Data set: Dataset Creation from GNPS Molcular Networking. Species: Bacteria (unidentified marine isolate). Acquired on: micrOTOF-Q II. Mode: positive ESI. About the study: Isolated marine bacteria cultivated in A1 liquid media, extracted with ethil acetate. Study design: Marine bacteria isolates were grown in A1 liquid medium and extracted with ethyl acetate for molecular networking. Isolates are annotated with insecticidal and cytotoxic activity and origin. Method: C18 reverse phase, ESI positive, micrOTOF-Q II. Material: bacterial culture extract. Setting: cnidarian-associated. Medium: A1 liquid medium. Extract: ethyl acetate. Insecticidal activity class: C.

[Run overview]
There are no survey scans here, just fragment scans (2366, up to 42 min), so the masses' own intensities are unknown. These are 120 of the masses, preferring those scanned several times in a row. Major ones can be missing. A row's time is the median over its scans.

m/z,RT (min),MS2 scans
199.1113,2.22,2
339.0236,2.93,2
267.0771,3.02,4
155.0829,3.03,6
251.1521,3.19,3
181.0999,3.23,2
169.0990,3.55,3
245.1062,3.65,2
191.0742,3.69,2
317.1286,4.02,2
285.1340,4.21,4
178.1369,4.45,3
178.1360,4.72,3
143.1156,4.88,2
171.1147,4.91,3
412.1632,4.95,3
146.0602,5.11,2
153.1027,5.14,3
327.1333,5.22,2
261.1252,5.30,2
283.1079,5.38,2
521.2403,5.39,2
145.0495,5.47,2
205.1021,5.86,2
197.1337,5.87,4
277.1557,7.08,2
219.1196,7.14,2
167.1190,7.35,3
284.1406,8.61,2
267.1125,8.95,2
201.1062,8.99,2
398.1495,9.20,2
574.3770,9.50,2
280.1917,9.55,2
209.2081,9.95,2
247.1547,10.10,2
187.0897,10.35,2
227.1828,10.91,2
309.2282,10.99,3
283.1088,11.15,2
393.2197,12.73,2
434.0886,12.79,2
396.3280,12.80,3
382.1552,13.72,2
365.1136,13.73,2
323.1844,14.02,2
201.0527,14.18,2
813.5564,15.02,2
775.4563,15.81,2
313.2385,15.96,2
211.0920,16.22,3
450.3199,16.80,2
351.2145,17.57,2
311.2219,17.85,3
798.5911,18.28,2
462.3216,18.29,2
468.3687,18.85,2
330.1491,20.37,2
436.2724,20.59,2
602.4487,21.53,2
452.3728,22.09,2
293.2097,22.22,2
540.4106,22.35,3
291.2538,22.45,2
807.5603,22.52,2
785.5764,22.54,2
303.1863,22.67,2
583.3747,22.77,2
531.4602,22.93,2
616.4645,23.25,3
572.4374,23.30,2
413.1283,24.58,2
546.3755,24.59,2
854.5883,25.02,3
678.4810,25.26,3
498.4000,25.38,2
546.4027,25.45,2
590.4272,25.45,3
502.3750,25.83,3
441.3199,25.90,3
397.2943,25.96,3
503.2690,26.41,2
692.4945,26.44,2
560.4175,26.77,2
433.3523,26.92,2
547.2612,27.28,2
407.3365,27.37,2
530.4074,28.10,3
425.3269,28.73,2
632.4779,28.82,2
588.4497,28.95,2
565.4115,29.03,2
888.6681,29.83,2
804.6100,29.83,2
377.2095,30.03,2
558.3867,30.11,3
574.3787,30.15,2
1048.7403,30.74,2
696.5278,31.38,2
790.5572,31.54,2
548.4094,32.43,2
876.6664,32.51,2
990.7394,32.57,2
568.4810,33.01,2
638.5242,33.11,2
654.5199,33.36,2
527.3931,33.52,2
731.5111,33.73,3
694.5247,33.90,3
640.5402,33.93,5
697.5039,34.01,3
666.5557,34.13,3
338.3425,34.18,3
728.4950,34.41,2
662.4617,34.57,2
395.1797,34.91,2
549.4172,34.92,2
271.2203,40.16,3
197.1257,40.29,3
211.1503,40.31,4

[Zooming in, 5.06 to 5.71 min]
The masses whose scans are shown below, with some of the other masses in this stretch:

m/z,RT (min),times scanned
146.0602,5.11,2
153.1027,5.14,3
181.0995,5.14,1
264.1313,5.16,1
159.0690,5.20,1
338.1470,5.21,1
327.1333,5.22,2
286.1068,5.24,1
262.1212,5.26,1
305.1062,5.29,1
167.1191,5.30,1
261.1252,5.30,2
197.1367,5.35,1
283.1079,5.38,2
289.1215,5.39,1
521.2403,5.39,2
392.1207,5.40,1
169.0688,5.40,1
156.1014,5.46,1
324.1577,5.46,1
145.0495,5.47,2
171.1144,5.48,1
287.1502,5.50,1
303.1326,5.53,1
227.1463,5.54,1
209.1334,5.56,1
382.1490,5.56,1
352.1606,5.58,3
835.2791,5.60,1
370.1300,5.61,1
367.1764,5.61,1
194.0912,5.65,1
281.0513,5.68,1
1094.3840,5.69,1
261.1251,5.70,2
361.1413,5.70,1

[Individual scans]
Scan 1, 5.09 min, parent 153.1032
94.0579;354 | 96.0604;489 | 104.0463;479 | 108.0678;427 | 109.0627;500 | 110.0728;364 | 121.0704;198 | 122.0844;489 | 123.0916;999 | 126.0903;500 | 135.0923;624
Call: Composition C8H13N2O+; not identified further. A better scan would help confirm this.

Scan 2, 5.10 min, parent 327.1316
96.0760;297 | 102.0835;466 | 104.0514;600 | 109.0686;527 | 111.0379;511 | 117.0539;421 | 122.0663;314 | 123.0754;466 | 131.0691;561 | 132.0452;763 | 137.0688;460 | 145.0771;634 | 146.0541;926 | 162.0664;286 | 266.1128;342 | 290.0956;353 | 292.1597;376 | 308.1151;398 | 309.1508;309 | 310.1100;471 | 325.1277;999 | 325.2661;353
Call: By mass alone: 117.0539 C5H9O3+.

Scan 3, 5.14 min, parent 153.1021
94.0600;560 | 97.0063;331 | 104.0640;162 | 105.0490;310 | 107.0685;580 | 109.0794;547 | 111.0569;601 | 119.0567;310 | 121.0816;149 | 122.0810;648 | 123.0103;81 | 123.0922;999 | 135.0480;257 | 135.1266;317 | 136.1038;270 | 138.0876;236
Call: Best ion formula, uncertain: C8H13N2O+. A better scan would help confirm this. Much of the strong signal is not assigned to this ion.

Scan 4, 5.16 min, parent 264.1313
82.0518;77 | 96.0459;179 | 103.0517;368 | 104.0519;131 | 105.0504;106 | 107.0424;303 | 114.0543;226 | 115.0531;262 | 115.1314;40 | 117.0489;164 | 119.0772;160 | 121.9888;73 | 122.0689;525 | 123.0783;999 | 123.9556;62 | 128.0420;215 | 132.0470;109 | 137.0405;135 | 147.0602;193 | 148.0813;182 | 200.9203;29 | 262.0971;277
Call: By mass alone: 115.0531 C9H7+, 114.0543 C5H8NO2+.

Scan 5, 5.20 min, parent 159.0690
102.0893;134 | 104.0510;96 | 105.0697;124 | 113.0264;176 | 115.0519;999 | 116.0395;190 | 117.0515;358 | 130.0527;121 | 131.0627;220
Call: Mass differences fit C2H6O to 113.0264. By mass alone: 105.0697 C8H9+.

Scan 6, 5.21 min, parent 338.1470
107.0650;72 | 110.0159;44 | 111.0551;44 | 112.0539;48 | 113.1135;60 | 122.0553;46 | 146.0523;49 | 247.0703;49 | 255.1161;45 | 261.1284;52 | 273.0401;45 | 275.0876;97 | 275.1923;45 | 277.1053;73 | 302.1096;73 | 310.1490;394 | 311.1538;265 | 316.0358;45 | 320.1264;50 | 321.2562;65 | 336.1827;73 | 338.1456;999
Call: Mass differences fit CO to 310.1490. By mass alone: 111.0551 C5H7N2O+.

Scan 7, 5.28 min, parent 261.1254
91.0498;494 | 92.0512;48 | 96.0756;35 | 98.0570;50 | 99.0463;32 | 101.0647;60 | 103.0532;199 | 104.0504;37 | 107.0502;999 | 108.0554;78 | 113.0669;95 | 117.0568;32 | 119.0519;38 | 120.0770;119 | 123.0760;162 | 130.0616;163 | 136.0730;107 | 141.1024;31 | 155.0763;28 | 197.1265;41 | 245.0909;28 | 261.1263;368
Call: Composition C14H17N2O3+; not identified further.
Peaks: 123.0760: C3H11N2O3+; 103.0532: C8H7+; 91.0498: C2H7N2O2+

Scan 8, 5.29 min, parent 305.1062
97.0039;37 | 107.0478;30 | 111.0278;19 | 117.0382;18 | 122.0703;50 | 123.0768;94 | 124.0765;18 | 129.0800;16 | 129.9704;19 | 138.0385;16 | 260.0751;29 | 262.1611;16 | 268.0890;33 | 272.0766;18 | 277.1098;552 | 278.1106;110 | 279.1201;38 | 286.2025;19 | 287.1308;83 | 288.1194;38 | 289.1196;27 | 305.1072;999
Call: Mass differences fit CO to 277.1098. By mass alone: 122.0703 C6H8N3+.

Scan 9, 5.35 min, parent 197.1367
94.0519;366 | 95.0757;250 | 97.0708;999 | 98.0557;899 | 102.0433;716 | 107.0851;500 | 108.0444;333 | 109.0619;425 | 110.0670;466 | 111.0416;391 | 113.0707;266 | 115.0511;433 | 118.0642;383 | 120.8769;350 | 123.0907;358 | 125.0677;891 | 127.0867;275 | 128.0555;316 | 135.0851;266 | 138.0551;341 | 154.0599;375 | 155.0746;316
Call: By mass alone: 107.0851 C8H11+.

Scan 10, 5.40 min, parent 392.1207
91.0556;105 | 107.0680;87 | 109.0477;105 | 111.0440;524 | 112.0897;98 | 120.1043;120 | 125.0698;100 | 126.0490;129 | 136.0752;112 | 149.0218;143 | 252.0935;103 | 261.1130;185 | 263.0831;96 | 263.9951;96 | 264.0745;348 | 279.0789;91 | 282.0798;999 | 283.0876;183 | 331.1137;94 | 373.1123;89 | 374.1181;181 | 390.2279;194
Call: By mass alone: 111.0440 C6H7O2+.

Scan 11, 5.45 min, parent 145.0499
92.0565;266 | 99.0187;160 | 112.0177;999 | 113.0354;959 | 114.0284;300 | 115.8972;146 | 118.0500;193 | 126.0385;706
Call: Best ion formula, uncertain: C6H9O4+. Much of the strong signal is not assigned to this ion.

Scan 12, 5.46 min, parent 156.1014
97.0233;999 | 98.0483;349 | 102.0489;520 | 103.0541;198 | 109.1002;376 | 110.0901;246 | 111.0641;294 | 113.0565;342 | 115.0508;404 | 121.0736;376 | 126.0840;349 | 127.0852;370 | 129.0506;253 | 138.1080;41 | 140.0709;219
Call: Best ion formula, uncertain: C8H14NO2+. A better scan would help confirm this. Much of the strong signal is not assigned to this ion.

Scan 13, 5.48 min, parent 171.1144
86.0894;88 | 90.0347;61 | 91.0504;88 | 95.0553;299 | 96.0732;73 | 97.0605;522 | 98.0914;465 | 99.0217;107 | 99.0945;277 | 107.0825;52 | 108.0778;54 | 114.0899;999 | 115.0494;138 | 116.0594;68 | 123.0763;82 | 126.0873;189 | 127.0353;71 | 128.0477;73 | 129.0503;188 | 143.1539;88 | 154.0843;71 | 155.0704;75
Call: Best ion formula, uncertain: C8H15N2O2+. The call may need more than this one scan. Much of the strong signal is not assigned to this ion.

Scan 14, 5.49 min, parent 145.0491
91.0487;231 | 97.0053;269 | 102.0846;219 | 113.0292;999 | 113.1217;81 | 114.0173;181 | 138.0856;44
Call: Best ion formula, uncertain: C6H9O4+. A better scan would help confirm this. Much of the strong signal is not assigned to this ion.

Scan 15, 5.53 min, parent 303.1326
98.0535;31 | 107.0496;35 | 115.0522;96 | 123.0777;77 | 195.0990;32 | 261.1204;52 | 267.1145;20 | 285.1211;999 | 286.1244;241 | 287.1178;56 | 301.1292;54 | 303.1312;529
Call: Candidate ion formulas, none certain: C14H20N2NaO4+, score 0.15.

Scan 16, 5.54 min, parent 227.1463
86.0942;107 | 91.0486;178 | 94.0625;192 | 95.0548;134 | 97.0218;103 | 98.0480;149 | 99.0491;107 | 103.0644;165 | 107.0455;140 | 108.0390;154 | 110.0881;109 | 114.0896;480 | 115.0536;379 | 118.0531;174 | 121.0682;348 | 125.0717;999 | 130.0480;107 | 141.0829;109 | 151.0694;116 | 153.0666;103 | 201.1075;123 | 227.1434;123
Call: No annotation.

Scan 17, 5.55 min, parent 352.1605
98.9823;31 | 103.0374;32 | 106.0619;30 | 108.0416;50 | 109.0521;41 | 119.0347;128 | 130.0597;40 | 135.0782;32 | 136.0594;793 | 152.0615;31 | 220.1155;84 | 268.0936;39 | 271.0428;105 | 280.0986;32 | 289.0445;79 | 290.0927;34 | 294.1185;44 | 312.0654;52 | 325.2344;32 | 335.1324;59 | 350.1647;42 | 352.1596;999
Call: Mass differences fit C5H8O4 to 220.1155.

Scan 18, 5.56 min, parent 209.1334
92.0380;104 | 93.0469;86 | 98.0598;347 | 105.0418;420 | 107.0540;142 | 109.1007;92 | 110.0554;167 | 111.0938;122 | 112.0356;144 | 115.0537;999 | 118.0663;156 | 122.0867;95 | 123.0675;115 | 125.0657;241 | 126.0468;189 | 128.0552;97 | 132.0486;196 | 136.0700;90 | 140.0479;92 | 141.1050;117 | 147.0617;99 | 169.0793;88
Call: By mass alone: 115.0537 C9H7+.

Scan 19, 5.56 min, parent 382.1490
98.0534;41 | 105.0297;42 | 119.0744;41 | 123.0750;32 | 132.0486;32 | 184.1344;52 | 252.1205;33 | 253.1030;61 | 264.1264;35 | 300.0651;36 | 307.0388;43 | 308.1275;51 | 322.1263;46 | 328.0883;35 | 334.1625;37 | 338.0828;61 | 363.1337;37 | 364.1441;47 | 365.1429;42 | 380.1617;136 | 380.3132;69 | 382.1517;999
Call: Mass differences fit C2H4O2 to 322.1263, C5H7NO3 to 253.1030.

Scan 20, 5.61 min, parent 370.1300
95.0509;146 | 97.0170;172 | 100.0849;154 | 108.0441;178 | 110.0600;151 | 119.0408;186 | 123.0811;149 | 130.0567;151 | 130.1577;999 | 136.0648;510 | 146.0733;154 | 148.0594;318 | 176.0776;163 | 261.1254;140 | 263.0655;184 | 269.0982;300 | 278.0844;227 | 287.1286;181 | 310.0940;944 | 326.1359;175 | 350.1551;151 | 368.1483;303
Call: Mass differences fit CO2 to 326.1359. By mass alone: 130.1577 C8H20N+, 110.0600 C6H8NO+.

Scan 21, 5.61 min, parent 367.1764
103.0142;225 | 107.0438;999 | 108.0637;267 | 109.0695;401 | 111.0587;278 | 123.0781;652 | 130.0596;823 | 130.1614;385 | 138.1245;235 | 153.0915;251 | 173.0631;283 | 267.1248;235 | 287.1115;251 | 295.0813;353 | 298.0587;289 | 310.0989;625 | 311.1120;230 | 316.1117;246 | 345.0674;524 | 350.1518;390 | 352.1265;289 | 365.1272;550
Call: Candidate ion formulas, none certain: C20H23N4O3+, score 0.12. Mass differences fit C4H8 to 311.1120.

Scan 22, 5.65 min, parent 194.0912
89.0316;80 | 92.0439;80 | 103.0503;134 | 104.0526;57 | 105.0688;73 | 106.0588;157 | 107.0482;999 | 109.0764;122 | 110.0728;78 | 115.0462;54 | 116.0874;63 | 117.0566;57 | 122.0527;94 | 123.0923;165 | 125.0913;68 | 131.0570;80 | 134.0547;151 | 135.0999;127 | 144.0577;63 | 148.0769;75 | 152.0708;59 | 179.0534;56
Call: By mass alone: 152.0708 C8H10NO2+, 109.0764 C6H9N2+, 105.0688 C8H9+.

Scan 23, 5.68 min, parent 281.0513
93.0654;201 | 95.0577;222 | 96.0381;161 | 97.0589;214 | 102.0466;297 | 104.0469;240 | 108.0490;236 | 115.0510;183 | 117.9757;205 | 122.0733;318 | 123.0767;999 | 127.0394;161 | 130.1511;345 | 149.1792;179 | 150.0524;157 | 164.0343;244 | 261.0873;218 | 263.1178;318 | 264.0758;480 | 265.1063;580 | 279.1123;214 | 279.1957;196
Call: Not annotated.

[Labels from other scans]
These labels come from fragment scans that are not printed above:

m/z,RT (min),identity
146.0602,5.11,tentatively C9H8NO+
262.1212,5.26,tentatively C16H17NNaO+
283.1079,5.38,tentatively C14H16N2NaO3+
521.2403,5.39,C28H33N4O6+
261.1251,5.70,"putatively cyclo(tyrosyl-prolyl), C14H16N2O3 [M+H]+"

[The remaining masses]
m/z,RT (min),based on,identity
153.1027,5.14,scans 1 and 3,probably C8H13N2O+
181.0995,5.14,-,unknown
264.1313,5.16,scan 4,unknown
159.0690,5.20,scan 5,unknown
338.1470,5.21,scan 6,unknown
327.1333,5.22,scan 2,unknown
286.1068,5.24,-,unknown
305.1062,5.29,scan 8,unknown
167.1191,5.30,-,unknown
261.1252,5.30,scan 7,C14H17N2O3+
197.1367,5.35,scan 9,unknown
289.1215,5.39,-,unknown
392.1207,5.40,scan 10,unknown
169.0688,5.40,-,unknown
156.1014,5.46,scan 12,tentatively C8H14NO2+ (the spectrum may be mixed)
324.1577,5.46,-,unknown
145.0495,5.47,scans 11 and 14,tentatively C6H9O4+ (the spectrum may be mixed)
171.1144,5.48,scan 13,tentatively C8H15N2O2+ (the spectrum may be mixed)
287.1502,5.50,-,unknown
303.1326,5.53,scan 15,unknown
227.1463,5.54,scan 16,unknown
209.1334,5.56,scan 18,unknown
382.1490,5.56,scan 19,unknown
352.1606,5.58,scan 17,unknown
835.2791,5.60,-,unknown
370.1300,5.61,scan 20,unknown
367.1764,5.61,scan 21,unknown
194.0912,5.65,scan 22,unknown
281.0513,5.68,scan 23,unknown
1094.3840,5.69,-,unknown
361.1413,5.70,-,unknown